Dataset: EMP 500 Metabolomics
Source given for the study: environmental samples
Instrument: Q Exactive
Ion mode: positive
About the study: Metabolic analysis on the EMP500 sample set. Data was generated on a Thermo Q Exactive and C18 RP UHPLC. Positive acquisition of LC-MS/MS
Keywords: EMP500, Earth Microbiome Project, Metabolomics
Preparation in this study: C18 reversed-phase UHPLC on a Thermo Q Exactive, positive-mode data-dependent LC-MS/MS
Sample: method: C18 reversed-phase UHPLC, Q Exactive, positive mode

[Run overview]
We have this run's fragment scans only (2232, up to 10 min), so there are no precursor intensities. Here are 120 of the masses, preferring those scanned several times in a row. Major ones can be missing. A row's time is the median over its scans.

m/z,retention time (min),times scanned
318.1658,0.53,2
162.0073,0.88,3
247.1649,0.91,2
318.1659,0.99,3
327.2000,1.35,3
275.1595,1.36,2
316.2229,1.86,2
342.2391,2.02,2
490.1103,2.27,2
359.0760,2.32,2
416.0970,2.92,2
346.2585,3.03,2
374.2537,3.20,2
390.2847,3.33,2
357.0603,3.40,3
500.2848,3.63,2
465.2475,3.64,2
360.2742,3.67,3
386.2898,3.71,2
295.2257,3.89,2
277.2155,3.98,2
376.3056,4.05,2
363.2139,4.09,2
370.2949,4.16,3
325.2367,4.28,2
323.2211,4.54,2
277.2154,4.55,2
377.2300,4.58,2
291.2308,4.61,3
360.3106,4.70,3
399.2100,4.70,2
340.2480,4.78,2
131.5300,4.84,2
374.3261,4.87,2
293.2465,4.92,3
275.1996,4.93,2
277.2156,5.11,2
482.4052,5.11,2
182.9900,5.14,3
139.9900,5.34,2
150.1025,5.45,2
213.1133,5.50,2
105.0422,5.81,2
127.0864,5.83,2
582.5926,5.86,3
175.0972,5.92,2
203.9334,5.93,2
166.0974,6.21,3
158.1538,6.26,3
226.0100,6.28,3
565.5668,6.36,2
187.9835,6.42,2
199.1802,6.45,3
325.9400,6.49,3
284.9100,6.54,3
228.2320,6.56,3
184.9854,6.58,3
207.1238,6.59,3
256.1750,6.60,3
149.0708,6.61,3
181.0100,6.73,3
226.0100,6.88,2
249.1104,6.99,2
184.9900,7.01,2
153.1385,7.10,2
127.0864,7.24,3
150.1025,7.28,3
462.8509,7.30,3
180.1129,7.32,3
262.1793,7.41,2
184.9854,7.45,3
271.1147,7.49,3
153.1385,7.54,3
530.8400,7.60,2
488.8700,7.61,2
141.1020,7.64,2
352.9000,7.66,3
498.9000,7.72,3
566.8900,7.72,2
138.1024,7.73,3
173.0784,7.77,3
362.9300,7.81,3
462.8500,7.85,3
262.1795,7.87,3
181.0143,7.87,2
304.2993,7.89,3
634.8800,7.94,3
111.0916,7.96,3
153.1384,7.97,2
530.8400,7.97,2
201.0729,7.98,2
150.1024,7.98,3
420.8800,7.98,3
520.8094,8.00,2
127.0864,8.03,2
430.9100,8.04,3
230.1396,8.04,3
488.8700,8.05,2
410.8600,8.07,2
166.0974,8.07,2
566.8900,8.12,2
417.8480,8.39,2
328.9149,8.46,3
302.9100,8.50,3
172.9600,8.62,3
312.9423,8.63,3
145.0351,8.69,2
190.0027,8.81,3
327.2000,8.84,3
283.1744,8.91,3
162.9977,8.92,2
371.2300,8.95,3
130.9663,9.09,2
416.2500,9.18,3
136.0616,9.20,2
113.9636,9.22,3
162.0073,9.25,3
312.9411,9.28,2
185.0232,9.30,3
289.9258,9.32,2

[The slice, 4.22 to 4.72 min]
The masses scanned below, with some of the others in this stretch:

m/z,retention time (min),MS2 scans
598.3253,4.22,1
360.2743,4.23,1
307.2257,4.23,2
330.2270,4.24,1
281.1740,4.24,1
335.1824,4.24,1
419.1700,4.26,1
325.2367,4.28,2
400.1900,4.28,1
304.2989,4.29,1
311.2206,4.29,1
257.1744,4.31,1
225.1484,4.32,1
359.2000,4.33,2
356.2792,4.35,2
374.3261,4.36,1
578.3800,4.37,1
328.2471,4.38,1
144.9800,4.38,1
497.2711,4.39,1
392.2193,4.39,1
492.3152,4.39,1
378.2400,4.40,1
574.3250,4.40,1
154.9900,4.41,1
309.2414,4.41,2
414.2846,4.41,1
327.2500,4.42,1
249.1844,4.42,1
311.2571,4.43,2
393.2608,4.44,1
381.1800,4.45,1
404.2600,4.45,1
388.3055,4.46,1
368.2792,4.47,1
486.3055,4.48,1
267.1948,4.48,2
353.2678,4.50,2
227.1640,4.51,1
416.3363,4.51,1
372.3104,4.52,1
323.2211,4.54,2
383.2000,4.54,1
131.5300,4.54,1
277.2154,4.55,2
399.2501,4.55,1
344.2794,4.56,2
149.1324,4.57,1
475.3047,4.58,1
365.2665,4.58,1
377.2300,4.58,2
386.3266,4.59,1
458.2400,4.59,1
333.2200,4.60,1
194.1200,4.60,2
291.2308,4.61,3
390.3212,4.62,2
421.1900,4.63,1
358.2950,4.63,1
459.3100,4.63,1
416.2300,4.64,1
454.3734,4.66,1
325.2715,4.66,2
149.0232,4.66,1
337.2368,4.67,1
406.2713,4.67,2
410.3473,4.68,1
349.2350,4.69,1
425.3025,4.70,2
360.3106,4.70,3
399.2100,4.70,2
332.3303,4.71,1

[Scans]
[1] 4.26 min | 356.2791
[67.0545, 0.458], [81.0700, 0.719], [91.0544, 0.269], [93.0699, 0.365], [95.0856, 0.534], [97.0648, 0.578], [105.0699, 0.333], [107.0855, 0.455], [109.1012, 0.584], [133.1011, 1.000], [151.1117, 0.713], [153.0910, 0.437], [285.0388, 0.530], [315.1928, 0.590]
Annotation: C20H38NO4+; most likely C20H34O4 as [M+NH4]+. No structure assigned. (p = 0.88).
Fragment ions:
m/z 153.0910 C9H13O2+
m/z 151.1117 C10H15O+
m/z 133.1011 C10H13+
m/z 109.1012 C8H13+
m/z 107.0855 C8H11+
m/z 105.0699 C8H9+
m/z 97.0648 C6H9O+
m/z 95.0856 C7H11+
m/z 93.0699 C7H9+
m/z 91.0544 C7H7+
m/z 81.0700 C6H9+
m/z 67.0545 C5H7+

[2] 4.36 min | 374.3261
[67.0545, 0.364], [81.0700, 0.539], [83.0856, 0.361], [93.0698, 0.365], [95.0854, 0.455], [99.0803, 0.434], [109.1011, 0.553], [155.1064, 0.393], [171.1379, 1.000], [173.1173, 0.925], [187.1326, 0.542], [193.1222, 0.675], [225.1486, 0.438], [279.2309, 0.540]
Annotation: C21H44NO4+; most likely C21H40O4 as [M+NH4]+. No structure assigned. A better scan would help confirm this. (p = 0.87).
Fragment ions:
m/z 279.2309 C18H31O2+
m/z 193.1222 C12H17O2+
m/z 187.1326 C10H19O3+
m/z 173.1173 C9H17O3+
m/z 171.1379 C10H19O2+
m/z 155.1064 C9H15O2+
m/z 109.1011 C8H13+
m/z 99.0803 C6H11O+
m/z 95.0854 C7H11+
m/z 93.0698 C7H9+
m/z 83.0856 C6H11+
m/z 81.0700 C6H9+
m/z 67.0545 C5H7+

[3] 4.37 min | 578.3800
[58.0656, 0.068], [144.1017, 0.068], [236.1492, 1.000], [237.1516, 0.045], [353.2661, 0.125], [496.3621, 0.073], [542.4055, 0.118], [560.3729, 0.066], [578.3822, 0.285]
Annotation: Neutral losses: HCl to 542.4055. Small ions: 58.0656 C3H8N+. Ranked ion formulas (unconfirmed): C31H52N3O7+ 0.27.

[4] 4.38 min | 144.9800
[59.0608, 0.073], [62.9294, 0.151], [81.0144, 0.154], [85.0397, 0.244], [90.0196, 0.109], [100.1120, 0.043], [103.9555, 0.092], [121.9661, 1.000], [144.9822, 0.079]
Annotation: Not annotated.

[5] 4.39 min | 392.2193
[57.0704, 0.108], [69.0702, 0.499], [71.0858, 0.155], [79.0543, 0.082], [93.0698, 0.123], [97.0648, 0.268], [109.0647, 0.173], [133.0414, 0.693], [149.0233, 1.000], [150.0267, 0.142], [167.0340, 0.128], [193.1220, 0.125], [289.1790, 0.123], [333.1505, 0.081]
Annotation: Small ions: 93.0698 C7H9+, 79.0543 C6H7+, 71.0858 C5H11+, 69.0702 C5H9+, 57.0704 C4H9+. Ranked ion formulas (unconfirmed): C18H35NO6P+ 0.11.

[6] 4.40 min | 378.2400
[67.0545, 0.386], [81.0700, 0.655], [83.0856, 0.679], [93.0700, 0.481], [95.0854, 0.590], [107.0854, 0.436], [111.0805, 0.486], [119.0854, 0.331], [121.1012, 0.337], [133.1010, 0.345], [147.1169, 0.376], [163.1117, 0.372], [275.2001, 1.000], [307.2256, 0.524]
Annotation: Best ion formula, uncertain: C20H37KNO3+. Another ion of the same compound would help confirm this. (p = 0.71).
Fragment ions:
m/z 307.2256 C19H31O3+
m/z 275.2001 C18H27O2+
m/z 163.1117 C11H15O+
m/z 147.1169 C11H15+
m/z 133.1010 C10H13+
m/z 121.1012 C9H13+
m/z 119.0854 C9H11+
m/z 111.0805 C7H11O+
m/z 107.0854 C8H11+
m/z 95.0854 C7H11+
m/z 93.0700 C7H9+
m/z 83.0856 C6H11+
m/z 81.0700 C6H9+
m/z 67.0545 C5H7+

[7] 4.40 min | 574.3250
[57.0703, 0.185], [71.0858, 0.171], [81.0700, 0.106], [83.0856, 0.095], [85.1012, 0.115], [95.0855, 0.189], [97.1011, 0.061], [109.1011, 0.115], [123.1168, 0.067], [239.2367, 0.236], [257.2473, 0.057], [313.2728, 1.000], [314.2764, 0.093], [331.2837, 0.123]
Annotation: A weak lead: SQMG 16:0, C25H48O11S, [M+NH4]+. (p = 0.58).
Fragment ions:
m/z 331.2837 C19H39O4+
m/z 313.2728 C19H37O3+
m/z 257.2473 C16H33O2+
m/z 239.2367 C16H31O+
m/z 123.1168 C9H15+
m/z 109.1011 C8H13+
m/z 97.1011 C7H13+
m/z 95.0855 C7H11+
m/z 85.1012 C6H13+
m/z 83.0856 C6H11+
m/z 81.0700 C6H9+
m/z 71.0858 C5H11+
m/z 57.0703 C4H9+

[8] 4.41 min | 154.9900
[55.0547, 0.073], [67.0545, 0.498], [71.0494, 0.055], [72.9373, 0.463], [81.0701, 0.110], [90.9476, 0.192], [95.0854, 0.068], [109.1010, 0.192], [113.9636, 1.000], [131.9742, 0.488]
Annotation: Probably not a sample metabolite as such: iron adduct ion, FeC4H7N2O+. (p = 0.95)

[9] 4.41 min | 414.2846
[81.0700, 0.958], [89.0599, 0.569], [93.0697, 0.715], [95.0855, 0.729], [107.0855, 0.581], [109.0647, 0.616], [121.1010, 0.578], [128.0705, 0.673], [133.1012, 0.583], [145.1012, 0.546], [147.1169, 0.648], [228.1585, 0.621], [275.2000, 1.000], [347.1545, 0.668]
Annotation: Ion formula C22H40NO6+; adduct and structure open. A better scan would help confirm this. (p = 0.91).
Fragment ions:
m/z 228.1585 C12H22NO3+
m/z 147.1169 C11H15+
m/z 145.1012 C11H13+
m/z 133.1012 C10H13+
m/z 128.0705 C6H10NO2+
m/z 121.1010 C9H13+
m/z 109.0647 C7H9O+
m/z 107.0855 C8H11+
m/z 95.0855 C7H11+
m/z 93.0697 C7H9+
m/z 81.0700 C6H9+

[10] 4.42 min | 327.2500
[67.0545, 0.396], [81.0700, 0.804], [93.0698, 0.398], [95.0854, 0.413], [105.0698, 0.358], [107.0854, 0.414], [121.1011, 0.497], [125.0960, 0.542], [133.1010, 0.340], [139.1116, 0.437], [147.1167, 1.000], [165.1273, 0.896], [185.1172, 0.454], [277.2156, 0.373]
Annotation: Best ion formula, uncertain: C19H35O4+. A better scan would help confirm this. (p = 0.80).
Fragment ions:
m/z 277.2156 C18H29O2+
m/z 185.1172 C10H17O3+
m/z 165.1273 C11H17O+
m/z 147.1167 C11H15+
m/z 139.1116 C9H15O+
m/z 133.1010 C10H13+
m/z 125.0960 C8H13O+
m/z 121.1011 C9H13+
m/z 107.0854 C8H11+
m/z 105.0698 C8H9+
m/z 95.0854 C7H11+
m/z 93.0698 C7H9+
m/z 81.0700 C6H9+
m/z 67.0545 C5H7+

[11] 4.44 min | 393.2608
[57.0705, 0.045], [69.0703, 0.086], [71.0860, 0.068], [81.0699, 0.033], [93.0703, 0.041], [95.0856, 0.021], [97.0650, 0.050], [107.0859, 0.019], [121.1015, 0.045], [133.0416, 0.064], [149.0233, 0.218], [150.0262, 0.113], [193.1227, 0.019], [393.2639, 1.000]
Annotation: C23H37O5+; most likely C23H36O5 as [M+H]+. No structure assigned. A better scan would help confirm this. (p = 0.74).
Fragment ions:
m/z 393.2639 precursor
m/z 193.1227 C12H17O2+
m/z 149.0233 C8H5O3+
m/z 121.1015 C9H13+
m/z 107.0859 C8H11+
m/z 97.0650 C6H9O+
m/z 95.0856 C7H11+
m/z 93.0703 C7H9+
m/z 81.0699 C6H9+
m/z 71.0860 C5H11+
m/z 69.0703 C5H9+
m/z 57.0705 C4H9+

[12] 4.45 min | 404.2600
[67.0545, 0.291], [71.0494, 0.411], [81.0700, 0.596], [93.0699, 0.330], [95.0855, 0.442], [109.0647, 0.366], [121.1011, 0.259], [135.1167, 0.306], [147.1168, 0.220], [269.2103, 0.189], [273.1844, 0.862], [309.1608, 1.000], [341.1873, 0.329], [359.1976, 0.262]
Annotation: Small ions: 147.1168 C11H15+, 135.1167 C10H15+, 121.1011 C9H13+, 95.0855 C7H11+, 93.0699 C7H9+, 81.0700 C6H9+, 67.0545 C5H7+.

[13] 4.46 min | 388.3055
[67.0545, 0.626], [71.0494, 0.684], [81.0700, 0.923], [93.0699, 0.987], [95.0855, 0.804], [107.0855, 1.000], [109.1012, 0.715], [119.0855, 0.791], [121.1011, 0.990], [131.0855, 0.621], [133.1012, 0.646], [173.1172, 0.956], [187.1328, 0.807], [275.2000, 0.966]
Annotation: C21H42NO5+; most likely C21H38O5 as [M+NH4]+. No structure assigned. (p = 0.75).
Fragment ions:
m/z 275.2000 C18H27O2+
m/z 187.1328 C10H19O3+
m/z 173.1172 C9H17O3+
m/z 133.1012 C10H13+
m/z 131.0855 C10H11+
m/z 121.1011 C9H13+
m/z 119.0855 C9H11+
m/z 109.1012 C8H13+
m/z 107.0855 C8H11+
m/z 95.0855 C7H11+
m/z 93.0699 C7H9+
m/z 81.0700 C6H9+
m/z 71.0494 C4H7O+
m/z 67.0545 C5H7+

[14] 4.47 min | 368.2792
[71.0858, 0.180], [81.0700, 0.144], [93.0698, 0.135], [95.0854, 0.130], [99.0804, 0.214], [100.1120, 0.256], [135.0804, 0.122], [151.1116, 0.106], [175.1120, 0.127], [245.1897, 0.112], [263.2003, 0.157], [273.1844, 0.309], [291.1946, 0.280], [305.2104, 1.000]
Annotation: Best ion formula, uncertain: C21H38NO4+. (p = 0.63).
Fragment ions:
m/z 305.2104 C19H29O3+
m/z 291.1946 C18H27O3+
m/z 273.1844 C18H25O2+
m/z 263.2003 C17H27O2+
m/z 175.1120 C12H15O+
m/z 151.1116 C10H15O+
m/z 135.0804 C9H11O+
m/z 99.0804 C6H11O+
m/z 95.0854 C7H11+
m/z 93.0698 C7H9+
m/z 81.0700 C6H9+
m/z 71.0858 C5H11+

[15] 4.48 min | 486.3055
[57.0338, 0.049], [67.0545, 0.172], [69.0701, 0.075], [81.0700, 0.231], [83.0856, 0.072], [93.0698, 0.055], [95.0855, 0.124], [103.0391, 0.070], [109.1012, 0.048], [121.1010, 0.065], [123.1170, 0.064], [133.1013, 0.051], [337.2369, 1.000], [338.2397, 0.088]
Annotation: Best ion formula, uncertain: C25H44NO8+. (p = 0.56).
Fragment ions:
m/z 337.2369 C20H33O4+
m/z 133.1013 C10H13+
m/z 123.1170 C9H15+
m/z 121.1010 C9H13+
m/z 109.1012 C8H13+
m/z 103.0391 C4H7O3+
m/z 95.0855 C7H11+
m/z 93.0698 C7H9+
m/z 83.0856 C6H11+
m/z 81.0700 C6H9+
m/z 69.0701 C5H9+
m/z 67.0545 C5H7+
m/z 57.0338 C3H5O+

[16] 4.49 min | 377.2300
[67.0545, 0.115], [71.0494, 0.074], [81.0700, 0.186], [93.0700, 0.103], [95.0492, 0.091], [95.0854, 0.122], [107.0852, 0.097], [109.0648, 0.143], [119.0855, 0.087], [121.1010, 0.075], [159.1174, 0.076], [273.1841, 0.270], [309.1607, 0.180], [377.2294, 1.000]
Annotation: Best ion formula, uncertain: C22H33O5+. A better scan would help confirm this. (p = 0.68).
Fragment ions:
m/z 377.2294 precursor
m/z 273.1841 C18H25O2+
m/z 159.1174 C12H15+
m/z 121.1010 C9H13+
m/z 119.0855 C9H11+
m/z 109.0648 C7H9O+
m/z 107.0852 C8H11+
m/z 95.0854 C7H11+
m/z 95.0492 C6H7O+
m/z 93.0700 C7H9+
m/z 81.0700 C6H9+
m/z 71.0494 C4H7O+
m/z 67.0545 C5H7+

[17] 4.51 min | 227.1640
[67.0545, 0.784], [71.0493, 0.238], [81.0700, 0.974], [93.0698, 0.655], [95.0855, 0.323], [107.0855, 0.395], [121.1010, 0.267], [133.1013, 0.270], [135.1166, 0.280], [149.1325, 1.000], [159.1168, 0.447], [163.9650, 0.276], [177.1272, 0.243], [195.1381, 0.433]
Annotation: C13H23O3+; most likely C13H22O3 as [M+H]+. No structure assigned. (p = 0.77). Likely class: Fatty Acyls.
Fragment ions:
m/z 195.1381 C12H19O2+ (loss of CH4O)
m/z 177.1272 C12H17O+
m/z 159.1168 C12H15+
m/z 149.1325 C11H17+ (loss of C2H6O3)
m/z 135.1166 C10H15+ (loss of C3H8O3)
m/z 133.1013 C10H13+
m/z 121.1010 C9H13+
m/z 107.0855 C8H11+
m/z 95.0855 C7H11+
m/z 93.0698 C7H9+
m/z 81.0700 C6H9+
m/z 71.0493 C4H7O+
m/z 67.0545 C5H7+

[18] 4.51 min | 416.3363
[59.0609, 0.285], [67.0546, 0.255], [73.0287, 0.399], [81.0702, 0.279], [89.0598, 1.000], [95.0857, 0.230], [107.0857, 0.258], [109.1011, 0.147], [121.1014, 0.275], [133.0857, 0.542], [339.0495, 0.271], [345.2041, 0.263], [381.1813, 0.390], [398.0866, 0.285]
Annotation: C23H46NO5+; most likely C23H42O5 as [M+NH4]+. No structure assigned. (p = 0.83).
Fragment ions:
m/z 121.1014 C9H13+
m/z 109.1011 C8H13+
m/z 107.0857 C8H11+
m/z 95.0857 C7H11+
m/z 81.0702 C6H9+
m/z 73.0287 C3H5O2+
m/z 67.0546 C5H7+

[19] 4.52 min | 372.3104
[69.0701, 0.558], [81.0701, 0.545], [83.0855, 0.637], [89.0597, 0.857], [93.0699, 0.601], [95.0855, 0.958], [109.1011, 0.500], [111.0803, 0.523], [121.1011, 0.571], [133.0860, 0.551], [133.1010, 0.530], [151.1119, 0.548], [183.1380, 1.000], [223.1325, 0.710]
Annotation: Best ion formula, uncertain: C21H42NO4+. (p = 0.69).
Fragment ions:
m/z 183.1380 C11H19O2+
m/z 151.1119 C10H15O+
m/z 133.1010 C10H13+
m/z 121.1011 C9H13+
m/z 111.0803 C7H11O+
m/z 109.1011 C8H13+
m/z 95.0855 C7H11+
m/z 93.0699 C7H9+
m/z 83.0855 C6H11+
m/z 81.0701 C6H9+
m/z 69.0701 C5H9+

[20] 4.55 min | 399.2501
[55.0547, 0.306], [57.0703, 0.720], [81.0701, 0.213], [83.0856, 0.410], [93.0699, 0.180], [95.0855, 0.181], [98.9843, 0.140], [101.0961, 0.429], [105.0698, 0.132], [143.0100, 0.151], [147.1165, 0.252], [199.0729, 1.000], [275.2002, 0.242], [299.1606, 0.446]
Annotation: Tentatively Tri(butoxyethyl)phosphate, CCCCOCCOP(=O)(OCCOCCCC)OCCOCCCC (C18H39O7P, [M+H]+). (p = 0.61).
Candidates for C18H39O7P [M+H]+, with the chance of each:
61% Tri(butoxyethyl)phosphate, CCCCOCCOP(=O)(OCCOCCCC)OCCOCCCC
39% other
Fragment ions:
m/z 299.1606 C12H28O6P+
m/z 199.0729 C6H16O5P+
m/z 147.1165 C11H15+
m/z 143.0100 C2H8O5P+
m/z 105.0698 C8H9+
m/z 101.0961 C6H13O+
m/z 98.9843 H4O4P+
m/z 95.0855 C7H11+
m/z 93.0699 C7H9+
m/z 83.0856 C6H11+
m/z 81.0701 C6H9+
m/z 57.0703 C4H9+
m/z 55.0547 C4H7+

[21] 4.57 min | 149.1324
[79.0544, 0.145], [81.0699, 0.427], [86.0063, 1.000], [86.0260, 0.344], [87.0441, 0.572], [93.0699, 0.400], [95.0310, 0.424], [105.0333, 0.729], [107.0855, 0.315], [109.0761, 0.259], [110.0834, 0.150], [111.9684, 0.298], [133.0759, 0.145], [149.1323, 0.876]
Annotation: Best ion formula, uncertain: C11H17+.

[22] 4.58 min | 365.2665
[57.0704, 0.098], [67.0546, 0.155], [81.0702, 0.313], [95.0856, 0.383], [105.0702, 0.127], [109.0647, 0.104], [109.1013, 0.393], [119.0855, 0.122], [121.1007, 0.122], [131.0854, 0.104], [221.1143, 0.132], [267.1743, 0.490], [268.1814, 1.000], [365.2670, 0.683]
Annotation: Best ion formula, uncertain: C22H37O4+. (p = 0.87).
Fragment ions:
m/z 365.2670 precursor
m/z 268.1814 C19H24O+•
m/z 267.1743 C19H23O+
m/z 131.0854 C10H11+
m/z 121.1007 C9H13+
m/z 119.0855 C9H11+
m/z 109.1013 C8H13+
m/z 109.0647 C7H9O+
m/z 105.0702 C8H9+
m/z 95.0856 C7H11+
m/z 81.0702 C6H9+
m/z 67.0546 C5H7+
m/z 57.0704 C4H9+

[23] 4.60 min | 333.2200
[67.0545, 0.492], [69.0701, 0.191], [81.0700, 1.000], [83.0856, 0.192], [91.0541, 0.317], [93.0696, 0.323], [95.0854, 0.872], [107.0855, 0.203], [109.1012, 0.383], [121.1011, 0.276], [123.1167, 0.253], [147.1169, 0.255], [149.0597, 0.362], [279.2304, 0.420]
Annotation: Ranked ion formulas (unconfirmed): C24H29O+ 0.66. Assuming C24H29O+: fragments: 147.1169 C11H15+, 123.1167 C9H15+, 121.1011 C9H13+, 109.1012 C8H13+, 107.0855 C8H11+, 95.0854 C7H11+, 93.0696 C7H9+, 91.0541 C7H7+, 83.0856 C6H11+, 81.0700 C6H9+, 69.0701 C5H9+, 67.0545 C5H7+.

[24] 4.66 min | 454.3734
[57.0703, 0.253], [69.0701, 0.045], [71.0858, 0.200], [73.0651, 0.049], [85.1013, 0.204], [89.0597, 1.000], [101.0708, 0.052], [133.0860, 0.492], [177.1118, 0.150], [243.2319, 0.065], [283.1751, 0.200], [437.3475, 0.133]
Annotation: Tentatively CCCCCCCCCCCOCCOCCOCCOCCOCCOCCO or a related isomer (C23H48O7, [M+NH4]+). (p = 0.67). Likely class: Organooxygen compounds.
Fragment ions:
m/z 437.3475 C23H49O7+ (loss of NH3)
m/z 283.1751 C12H27O7+
m/z 243.2319 C15H31O2+
m/z 177.1118 C8H17O4+
m/z 133.0860 C6H13O3+
m/z 89.0597 C4H9O2+
m/z 85.1013 C6H13+
m/z 73.0651 C4H9O+
m/z 71.0858 C5H11+
m/z 69.0701 C5H9+
m/z 57.0703 C4H9+

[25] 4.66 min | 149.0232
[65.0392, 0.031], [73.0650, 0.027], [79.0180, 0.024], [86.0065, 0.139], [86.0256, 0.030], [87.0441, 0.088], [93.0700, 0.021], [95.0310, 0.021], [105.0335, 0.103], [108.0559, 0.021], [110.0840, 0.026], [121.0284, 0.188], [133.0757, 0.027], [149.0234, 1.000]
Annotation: Ion formula C8H5O3+; adduct and structure open.

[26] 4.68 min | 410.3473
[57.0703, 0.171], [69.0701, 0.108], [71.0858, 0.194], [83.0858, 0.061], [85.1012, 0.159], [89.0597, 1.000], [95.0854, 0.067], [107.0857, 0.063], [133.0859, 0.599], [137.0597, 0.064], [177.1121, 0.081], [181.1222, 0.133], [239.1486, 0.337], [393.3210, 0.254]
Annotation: Tentatively 2-[2-[2-[2-(2-undecoxyethoxy)ethoxy]ethoxy]ethoxy]ethanol, CCCCCCCCCCCOCCOCCOCCOCCOCCO or a related isomer (C21H44O6, [M+NH4]+). (p = 0.62). Likely class: Organooxygen compounds.
Fragment ions:
m/z 393.3210 C21H45O6+ (loss of NH3)
m/z 239.1486 C10H23O6+
m/z 181.1222 C11H17O2+
m/z 137.0597 C8H9O2+
m/z 107.0857 C8H11+
m/z 95.0854 C7H11+
m/z 85.1012 C6H13+
m/z 83.0858 C6H11+
m/z 71.0858 C5H11+
m/z 69.0701 C5H9+
m/z 57.0703 C4H9+

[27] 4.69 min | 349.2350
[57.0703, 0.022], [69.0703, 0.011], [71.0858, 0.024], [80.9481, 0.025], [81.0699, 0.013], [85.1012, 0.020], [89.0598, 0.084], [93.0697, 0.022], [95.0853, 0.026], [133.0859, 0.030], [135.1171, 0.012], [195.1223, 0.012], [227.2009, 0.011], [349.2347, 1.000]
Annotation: C19H34NaO4+; most likely C19H34O4 as [M+Na]+. No structure assigned. (p = 0.72).
Fragment ions:
m/z 349.2347 precursor
m/z 227.2009 C14H27O2+
m/z 135.1171 C10H15+
m/z 95.0853 C7H11+
m/z 93.0697 C7H9+
m/z 85.1012 C6H13+
m/z 81.0699 C6H9+
m/z 71.0858 C5H11+
m/z 69.0703 C5H9+
m/z 57.0703 C4H9+

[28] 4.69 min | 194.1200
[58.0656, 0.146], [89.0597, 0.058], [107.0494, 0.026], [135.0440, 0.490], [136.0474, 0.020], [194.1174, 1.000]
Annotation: C11H16NO2+; most likely C11H15NO2 as [M+H]+. No structure assigned. (p = 0.83).
Candidates for C11H15NO2 [M+H]+, with the chance of each:
20% Butyl 4-aminobenzoate, CCCCOC(=O)c1ccc(N)cc1
4% pentyl pyridine-4-carboxylate, CCCCCOC(=O)c1ccncc1
76% other
Fragment ions:
m/z 194.1174 precursor
m/z 135.0440 C8H7O2+ (loss of C3H9N)
m/z 107.0494 C7H7O+ (loss of C4H9NO)
m/z 58.0656 C3H8N+

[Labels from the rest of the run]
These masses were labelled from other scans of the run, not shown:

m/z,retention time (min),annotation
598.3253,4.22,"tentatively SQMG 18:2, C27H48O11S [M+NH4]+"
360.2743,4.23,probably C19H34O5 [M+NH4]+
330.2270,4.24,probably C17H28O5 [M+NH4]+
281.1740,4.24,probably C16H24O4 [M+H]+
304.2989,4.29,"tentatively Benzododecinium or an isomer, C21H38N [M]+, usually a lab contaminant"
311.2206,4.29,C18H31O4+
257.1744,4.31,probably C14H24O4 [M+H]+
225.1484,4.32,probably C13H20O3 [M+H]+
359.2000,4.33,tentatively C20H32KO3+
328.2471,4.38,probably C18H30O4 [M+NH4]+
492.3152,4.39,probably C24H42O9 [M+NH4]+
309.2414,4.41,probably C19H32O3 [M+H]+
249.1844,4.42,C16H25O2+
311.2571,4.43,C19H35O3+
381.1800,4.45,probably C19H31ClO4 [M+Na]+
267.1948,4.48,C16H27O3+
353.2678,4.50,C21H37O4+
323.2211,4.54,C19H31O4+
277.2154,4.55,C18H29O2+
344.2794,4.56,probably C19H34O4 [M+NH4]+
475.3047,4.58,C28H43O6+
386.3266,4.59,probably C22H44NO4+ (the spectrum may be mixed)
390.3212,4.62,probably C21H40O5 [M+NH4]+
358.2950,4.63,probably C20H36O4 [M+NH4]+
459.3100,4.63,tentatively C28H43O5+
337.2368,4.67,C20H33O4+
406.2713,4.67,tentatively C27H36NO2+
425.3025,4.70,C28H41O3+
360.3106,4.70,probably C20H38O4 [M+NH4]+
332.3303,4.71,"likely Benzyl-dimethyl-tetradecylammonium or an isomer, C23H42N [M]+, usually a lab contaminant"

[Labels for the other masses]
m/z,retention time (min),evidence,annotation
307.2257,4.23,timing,probably [M+H-2H2O]+ of the molecule that gives 360.2743 (C19H34O5)
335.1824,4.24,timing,probably [M+Na]+ of the molecule that gives 330.2270 (C17H28O5)
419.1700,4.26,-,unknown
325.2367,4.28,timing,probably [M+H-H2O]+ of the molecule that gives 360.2743 (C19H34O5)
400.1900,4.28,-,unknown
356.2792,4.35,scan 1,probably C20H34O4 [M+NH4]+
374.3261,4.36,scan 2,probably C21H40O4 [M+NH4]+
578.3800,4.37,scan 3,unknown
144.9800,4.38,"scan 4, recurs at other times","unknown (perhaps background, or a peak's tail)"
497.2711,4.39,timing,probably [M+Na]+ of the molecule that gives 492.3152 (C24H42O9)
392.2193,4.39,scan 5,unknown
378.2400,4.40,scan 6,tentatively C20H37KNO3+
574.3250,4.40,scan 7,"tentatively SQMG 16:0, C25H48O11S [M+NH4]+"
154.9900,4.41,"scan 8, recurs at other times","probably an iron adduct ion (perhaps background, or a peak's tail)"
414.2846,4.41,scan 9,probably C22H40NO6+
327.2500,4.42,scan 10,tentatively C19H35O4+
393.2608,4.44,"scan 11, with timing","probably C23H36O5 [M+H]+, though it may just be [M+Na]+ of the molecule that gives 388.3055 (C21H38O5)"
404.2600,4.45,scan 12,unknown
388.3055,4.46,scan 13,probably C21H38O5 [M+NH4]+
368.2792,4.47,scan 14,tentatively C21H38NO4+
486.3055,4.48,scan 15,tentatively C25H44NO8+
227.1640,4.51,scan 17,probably C13H22O3 [M+H]+
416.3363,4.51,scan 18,probably C23H42O5 [M+NH4]+
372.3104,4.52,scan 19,tentatively C21H42NO4+
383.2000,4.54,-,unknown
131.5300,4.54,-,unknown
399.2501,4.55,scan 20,"tentatively Tri(butoxyethyl)phosphate, C18H39O7P [M+H]+, usually a lab contaminant"
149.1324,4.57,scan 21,tentatively C11H17+
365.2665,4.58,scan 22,tentatively C22H37O4+
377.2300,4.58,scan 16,tentatively C22H33O5+
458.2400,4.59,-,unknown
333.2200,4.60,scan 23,unknown
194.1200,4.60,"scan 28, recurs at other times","probably C11H15NO2 [M+H]+ (perhaps background, or a peak's tail)"
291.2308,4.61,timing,probably [M+H-2H2O]+ of the molecule that gives 344.2794 (C19H34O4)
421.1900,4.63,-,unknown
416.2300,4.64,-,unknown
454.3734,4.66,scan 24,"tentatively CCCCCCCCCCCOCCOCCOCCOCCOCCOCCO or an isomer, C23H48O7 [M+NH4]+, usually a lab contaminant"
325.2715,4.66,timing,probably [M+H-H2O]+ of the molecule that gives 360.3106 (C20H38O4)
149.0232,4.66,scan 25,probably C8H5O3+
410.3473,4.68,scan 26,"tentatively 2-[2-[2-[2-(2-undecoxyethoxy)ethoxy]ethoxy]ethoxy]ethanol or an isomer, C21H44O6 [M+NH4]+, usually a lab contaminant"
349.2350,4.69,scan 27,probably C19H34O4 [M+Na]+
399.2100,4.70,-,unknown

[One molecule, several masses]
- At 4.23 min, 3 masses probably come from one molecule, C19H34O5: 360.2743 [M+NH4]+, 325.2367 [M+H-H2O]+ and 307.2257 [M+H-2H2O]+.
- At 4.24 min, 2 masses probably come from one molecule, C17H28O5: 330.2270 [M+NH4]+ and 335.1824 [M+Na]+.
- At 4.39 min, 2 masses probably come from one molecule, C24H42O9: 492.3152 [M+NH4]+ and 497.2711 [M+Na]+.
- At 4.56 min, 2 masses probably come from one molecule, C19H34O4: 344.2794 [M+NH4]+ and 291.2308 [M+H-2H2O]+.
- At 4.70 min, 2 masses probably come from one molecule, C20H38O4: 360.3106 [M+NH4]+ and 325.2715 [M+H-H2O]+.